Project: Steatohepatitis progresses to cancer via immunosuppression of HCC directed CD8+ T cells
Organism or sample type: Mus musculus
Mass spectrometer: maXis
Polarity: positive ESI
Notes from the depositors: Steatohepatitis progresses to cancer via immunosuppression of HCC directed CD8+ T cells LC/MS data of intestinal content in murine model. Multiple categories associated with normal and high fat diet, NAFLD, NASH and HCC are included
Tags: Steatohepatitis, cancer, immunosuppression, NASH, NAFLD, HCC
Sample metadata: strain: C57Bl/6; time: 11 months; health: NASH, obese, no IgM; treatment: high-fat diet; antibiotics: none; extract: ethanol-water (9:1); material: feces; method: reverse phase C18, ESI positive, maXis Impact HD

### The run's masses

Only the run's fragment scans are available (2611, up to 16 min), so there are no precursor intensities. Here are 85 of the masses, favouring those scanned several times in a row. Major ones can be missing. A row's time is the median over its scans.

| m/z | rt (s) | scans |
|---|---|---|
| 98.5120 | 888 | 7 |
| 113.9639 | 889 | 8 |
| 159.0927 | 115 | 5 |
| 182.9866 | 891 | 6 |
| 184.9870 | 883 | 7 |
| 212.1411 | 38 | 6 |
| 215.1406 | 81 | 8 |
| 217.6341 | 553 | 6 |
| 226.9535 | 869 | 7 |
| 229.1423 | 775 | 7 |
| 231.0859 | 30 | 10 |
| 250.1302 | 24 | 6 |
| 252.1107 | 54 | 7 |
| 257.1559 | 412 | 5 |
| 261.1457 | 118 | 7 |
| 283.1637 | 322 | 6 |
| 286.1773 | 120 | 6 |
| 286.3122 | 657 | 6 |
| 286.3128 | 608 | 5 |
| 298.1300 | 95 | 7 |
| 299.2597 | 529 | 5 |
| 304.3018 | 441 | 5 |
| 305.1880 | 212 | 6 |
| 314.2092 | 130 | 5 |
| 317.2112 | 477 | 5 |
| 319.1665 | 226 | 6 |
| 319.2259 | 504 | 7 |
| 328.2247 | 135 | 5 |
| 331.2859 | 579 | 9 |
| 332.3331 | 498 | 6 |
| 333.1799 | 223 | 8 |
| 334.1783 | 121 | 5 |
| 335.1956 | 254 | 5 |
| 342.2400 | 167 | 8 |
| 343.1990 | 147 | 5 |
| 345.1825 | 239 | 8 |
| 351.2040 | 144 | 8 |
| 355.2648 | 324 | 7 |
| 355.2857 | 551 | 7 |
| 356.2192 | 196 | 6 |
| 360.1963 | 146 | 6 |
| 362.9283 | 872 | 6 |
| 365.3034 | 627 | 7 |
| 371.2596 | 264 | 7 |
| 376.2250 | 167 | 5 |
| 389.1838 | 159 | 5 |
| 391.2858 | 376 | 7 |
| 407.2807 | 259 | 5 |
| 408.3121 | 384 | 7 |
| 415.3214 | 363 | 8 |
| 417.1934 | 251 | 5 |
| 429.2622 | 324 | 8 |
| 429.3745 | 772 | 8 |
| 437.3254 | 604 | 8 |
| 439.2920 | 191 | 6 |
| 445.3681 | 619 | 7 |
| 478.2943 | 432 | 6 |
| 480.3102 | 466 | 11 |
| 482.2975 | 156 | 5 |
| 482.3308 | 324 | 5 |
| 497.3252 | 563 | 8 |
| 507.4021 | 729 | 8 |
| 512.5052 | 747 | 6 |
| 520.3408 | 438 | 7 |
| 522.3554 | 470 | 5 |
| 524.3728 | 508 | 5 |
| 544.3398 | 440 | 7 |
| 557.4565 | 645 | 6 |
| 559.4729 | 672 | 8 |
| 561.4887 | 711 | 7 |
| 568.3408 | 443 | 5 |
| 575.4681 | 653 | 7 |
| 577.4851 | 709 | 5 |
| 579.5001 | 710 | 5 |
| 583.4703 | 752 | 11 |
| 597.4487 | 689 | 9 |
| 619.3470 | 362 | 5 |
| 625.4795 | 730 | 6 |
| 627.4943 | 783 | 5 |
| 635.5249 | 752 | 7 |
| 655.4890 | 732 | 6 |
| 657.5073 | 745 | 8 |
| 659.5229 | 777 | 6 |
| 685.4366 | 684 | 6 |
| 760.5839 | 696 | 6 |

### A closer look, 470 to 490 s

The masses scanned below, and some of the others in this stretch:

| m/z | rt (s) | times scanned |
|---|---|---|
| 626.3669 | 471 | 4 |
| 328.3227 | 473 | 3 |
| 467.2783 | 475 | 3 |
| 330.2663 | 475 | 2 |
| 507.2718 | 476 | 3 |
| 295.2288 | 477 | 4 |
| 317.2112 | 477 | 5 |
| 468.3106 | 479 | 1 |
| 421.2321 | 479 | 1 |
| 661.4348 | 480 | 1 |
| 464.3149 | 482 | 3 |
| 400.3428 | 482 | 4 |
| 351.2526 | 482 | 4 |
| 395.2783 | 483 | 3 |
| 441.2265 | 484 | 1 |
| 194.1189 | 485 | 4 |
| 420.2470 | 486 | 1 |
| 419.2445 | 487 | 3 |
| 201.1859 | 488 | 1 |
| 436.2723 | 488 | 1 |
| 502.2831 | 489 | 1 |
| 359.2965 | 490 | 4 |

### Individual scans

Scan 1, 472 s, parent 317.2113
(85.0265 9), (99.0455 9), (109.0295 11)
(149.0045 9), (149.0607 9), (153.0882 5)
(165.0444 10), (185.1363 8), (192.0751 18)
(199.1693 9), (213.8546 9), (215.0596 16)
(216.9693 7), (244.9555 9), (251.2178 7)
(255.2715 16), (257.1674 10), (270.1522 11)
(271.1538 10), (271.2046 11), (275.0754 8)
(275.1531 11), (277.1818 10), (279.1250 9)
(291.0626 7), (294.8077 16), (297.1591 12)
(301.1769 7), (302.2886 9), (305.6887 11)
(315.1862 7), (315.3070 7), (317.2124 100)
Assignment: Tentative composition C20H29O3+. A better scan would help confirm this.

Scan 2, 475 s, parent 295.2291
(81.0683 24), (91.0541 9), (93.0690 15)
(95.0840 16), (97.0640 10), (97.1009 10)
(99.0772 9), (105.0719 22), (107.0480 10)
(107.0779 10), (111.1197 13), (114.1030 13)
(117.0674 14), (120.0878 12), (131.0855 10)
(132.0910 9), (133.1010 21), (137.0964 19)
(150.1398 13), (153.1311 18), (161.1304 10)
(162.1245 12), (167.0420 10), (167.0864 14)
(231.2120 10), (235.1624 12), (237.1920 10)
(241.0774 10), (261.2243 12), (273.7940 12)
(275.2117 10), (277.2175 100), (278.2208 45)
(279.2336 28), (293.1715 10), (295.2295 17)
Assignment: Tentative composition C18H31O3+.

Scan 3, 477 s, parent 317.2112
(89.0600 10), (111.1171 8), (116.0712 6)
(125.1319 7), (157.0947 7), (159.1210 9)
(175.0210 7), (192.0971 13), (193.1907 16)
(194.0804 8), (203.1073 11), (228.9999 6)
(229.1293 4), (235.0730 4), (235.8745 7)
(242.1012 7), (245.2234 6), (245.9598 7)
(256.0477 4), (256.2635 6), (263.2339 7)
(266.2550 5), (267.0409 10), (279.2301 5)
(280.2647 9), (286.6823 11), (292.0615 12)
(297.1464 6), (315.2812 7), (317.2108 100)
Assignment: The ion is C18H30NaO3+. Another ion of the same compound would help confirm this.

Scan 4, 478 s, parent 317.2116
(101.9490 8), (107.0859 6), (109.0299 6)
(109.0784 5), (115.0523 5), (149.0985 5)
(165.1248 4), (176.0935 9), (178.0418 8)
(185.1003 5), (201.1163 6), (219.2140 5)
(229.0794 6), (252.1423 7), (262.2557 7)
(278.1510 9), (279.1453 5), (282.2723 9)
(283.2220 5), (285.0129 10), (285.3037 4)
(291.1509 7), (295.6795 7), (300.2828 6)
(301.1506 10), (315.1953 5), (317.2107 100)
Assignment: Tentative composition C18H30NaO3+. Another ion of the same compound would help confirm this.

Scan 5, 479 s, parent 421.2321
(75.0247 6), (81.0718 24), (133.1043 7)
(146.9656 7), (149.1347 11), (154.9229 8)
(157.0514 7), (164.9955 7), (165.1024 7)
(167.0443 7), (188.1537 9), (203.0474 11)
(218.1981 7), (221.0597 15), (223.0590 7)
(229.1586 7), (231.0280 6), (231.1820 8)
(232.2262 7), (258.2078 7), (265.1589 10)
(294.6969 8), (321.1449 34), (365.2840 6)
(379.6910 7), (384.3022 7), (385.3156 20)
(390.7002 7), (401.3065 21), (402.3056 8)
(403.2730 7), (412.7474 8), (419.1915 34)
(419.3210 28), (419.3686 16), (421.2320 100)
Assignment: Tentative composition C18H39NaO7P+. A better scan would help confirm this.

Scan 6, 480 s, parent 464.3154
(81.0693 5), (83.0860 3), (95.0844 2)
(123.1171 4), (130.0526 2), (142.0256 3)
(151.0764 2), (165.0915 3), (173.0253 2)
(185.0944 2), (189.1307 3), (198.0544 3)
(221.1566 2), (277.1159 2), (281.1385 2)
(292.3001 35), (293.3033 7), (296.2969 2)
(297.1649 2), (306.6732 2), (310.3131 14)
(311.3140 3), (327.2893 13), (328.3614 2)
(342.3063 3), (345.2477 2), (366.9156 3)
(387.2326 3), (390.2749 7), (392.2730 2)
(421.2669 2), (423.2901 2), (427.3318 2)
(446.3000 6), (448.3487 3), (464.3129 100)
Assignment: C23H47NO6P+; most likely C23H46NO6P as [M+H]+. No structure assigned.
Annotated peaks: 464.3129 C23H47NO6P+ (precursor); 446.3000 C23H45NO5P+ (loss of H2O); 423.2901 C21H44O6P+ (loss of C2H3N); 390.2749 C20H41NO4P+ (loss of C3H6O2); 387.2326 C20H36O5P+; 328.3614 C21H46NO+; 327.2893 C20H39O3+; 310.3131 C20H40NO+; 296.2969 C19H38NO+; 292.3001 C20H38N+; 221.1566 C14H21O2+; 185.0944 C6H18O4P+; 165.0915 C10H13O2+; 151.0764 C9H11O2+; 142.0256 C2H9NO4P+; 123.1171 C9H15+; 95.0844 C7H11+; 83.0860 C6H11+; 81.0693 C6H9+

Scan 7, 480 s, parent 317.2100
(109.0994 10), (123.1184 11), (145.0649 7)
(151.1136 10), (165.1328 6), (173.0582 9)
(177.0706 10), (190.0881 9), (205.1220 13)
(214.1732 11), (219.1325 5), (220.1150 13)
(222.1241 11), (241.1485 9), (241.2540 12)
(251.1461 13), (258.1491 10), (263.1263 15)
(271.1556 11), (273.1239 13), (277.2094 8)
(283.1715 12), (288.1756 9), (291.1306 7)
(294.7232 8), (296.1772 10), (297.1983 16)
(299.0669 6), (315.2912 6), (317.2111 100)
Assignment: The ion is C18H30NaO3+. Another ion of the same compound would help confirm this.

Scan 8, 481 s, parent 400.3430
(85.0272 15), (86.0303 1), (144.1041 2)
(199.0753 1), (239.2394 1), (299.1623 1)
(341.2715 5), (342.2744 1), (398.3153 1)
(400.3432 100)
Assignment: The ion is C23H46NO4+. Likely class: Fatty Acyls.
Annotated peaks: 400.3432 C23H46NO4+ (precursor); 341.2715 C20H37O4+ (loss of C3H9N); 239.2394 C16H31O+; 144.1041 C7H14NO2+; 85.0272 C4H5O2+

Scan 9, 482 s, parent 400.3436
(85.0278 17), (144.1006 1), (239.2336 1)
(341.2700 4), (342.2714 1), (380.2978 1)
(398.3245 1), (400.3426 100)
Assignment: Level 3: CAR 16:0 | C23H45NO4 | [M+H]+.
Annotated peaks: 400.3426 C23H46NO4+ (precursor); 341.2700 C20H37O4+ (loss of C3H9N); 85.0278 C4H5O2+

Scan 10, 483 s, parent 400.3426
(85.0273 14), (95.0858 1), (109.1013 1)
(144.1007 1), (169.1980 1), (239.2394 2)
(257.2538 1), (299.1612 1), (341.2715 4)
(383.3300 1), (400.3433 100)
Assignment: The ion is C23H46NO4+.
Annotated peaks: 400.3433 C23H46NO4+ (precursor); 341.2715 C20H37O4+ (loss of C3H9N); 239.2394 C16H31O+; 144.1007 C7H14NO2+; 109.1013 C8H13+; 95.0858 C7H11+; 85.0273 C4H5O2+

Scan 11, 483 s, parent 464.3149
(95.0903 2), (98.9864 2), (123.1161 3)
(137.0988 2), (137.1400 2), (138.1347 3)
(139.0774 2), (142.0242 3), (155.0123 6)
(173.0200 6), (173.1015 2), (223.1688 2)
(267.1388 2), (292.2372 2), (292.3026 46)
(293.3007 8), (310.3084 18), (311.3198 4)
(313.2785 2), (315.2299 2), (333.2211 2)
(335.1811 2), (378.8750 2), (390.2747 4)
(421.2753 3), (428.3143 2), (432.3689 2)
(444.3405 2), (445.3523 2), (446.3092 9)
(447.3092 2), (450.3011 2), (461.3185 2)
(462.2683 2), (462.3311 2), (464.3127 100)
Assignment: Tentatively the lipid LPE O-18:2 (C23H46NO6P, [M+H]+).
Annotated peaks: 464.3127 C23H47NO6P+ (precursor); 450.3011 C22H45NO6P+ (loss of CH2); 446.3092 C23H45NO5P+ (loss of H2O); 421.2753 C21H42O6P+ (loss of C2H5N); 390.2747 C20H41NO4P+ (loss of C3H6O2); 333.2211 C17H34O4P+; 315.2299 C21H31O2+; 310.3084 C20H40NO+; 292.3026 C20H38N+; 267.1388 C11H24O5P+; 223.1688 C14H23O2+; 173.0200 C3H10O6P+; 123.1161 C9H15+

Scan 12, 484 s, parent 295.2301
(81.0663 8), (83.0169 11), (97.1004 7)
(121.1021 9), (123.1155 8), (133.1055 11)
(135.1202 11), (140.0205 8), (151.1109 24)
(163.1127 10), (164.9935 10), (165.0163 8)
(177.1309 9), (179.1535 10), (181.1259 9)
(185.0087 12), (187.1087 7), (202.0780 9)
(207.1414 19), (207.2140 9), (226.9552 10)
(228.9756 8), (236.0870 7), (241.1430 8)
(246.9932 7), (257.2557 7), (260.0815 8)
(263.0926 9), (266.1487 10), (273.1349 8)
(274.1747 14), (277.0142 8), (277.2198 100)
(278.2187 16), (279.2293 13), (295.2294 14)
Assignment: The ion is C18H31O3+. A better scan would help confirm this.
Annotated peaks: 295.2294 C18H31O3+ (precursor); 277.2198 C18H29O2+ (loss of H2O); 163.1127 C11H15O+; 151.1109 C10H15O+; 121.1021 C9H13+; 97.1004 C7H13+

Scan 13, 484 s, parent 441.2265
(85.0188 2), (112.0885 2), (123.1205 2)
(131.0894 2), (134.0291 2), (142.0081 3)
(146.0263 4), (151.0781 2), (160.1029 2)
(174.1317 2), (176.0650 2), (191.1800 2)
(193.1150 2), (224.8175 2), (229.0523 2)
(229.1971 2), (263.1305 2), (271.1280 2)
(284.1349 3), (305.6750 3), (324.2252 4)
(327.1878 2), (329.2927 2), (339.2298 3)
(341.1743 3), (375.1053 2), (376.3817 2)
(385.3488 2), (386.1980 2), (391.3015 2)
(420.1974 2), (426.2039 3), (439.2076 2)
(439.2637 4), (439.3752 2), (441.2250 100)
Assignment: Tentative composition C24H34NaO6+. A better scan would help confirm this.

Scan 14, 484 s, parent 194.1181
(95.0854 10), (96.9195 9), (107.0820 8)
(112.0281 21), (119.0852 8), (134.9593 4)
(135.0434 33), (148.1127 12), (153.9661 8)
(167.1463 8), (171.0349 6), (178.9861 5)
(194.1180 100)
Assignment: C11H16NO2+; most likely C11H15NO2 as [M+H]+. No structure assigned.

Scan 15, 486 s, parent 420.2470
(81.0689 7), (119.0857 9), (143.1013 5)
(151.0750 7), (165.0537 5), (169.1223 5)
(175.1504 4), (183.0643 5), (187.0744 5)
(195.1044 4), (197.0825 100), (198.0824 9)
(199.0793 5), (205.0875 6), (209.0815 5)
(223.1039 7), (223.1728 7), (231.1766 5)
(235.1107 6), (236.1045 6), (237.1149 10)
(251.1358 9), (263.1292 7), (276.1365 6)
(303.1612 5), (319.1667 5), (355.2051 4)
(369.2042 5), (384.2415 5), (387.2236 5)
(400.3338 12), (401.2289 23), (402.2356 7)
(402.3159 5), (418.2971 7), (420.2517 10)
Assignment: Tentative composition C24H35O6+. What was isolated is the M+1 isotope of that ion.

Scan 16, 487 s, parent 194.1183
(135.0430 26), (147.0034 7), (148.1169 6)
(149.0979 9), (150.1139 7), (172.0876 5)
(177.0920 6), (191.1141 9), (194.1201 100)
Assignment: The ion is C11H16NO2+.
Annotated peaks: 194.1201 C11H16NO2+ (precursor); 177.0920 C11H13O2+ (loss of NH3); 149.0979 C10H13O+ (loss of CH3NO); 135.0430 C8H7O2+ (loss of C3H9N)

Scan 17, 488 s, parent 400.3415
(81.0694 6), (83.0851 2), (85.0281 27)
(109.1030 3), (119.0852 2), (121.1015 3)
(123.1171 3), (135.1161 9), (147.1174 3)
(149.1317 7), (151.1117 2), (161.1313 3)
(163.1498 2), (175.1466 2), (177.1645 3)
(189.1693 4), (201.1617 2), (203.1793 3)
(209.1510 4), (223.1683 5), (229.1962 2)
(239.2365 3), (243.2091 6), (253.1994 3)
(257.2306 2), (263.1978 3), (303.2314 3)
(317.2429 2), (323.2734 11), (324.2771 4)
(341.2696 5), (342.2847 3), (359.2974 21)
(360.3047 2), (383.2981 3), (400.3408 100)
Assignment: The ion is C23H46NO4+. A better scan would help confirm this.
Annotated peaks: 400.3408 C23H46NO4+ (precursor); 341.2696 C20H37O4+ (loss of C3H9N); 239.2365 C16H31O+; 203.1793 C15H23+; 177.1645 C13H21+; 163.1498 C12H19+; 161.1313 C12H17+; 151.1117 C10H15O+; 149.1317 C11H17+; 147.1174 C11H15+; 135.1161 C10H15+; 123.1171 C9H15+; 121.1015 C9H13+; 119.0852 C9H11+; 109.1030 C8H13+; 85.0281 C4H5O2+; 83.0851 C6H11+; 81.0694 C6H9+

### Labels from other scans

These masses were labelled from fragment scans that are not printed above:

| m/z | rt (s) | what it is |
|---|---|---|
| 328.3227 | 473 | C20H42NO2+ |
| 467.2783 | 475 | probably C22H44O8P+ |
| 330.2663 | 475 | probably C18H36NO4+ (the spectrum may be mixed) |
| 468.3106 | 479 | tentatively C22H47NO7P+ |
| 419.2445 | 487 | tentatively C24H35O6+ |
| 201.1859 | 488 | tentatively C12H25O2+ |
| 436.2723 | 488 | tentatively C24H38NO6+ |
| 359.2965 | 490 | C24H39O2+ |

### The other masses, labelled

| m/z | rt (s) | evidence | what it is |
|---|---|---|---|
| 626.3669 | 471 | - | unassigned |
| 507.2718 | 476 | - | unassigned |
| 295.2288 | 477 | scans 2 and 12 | tentatively C18H31O3+ |
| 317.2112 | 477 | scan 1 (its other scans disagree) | tentatively C20H29O3+ |
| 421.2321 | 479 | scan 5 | tentatively C18H39NaO7P+ |
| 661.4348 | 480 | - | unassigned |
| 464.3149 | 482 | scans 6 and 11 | tentatively LPE O-18:2, C23H46NO6P [M+H]+ |
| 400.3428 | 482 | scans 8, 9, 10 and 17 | CAR 16:0, C23H45NO4 [M+H]+ |
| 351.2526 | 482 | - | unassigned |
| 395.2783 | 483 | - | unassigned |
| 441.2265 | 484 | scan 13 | tentatively C24H34NaO6+ |
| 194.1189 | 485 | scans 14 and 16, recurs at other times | probably C11H15NO2 [M+H]+ (perhaps background, or a peak's tail) |
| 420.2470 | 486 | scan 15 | perhaps an isotope peak of C24H35O6+ |
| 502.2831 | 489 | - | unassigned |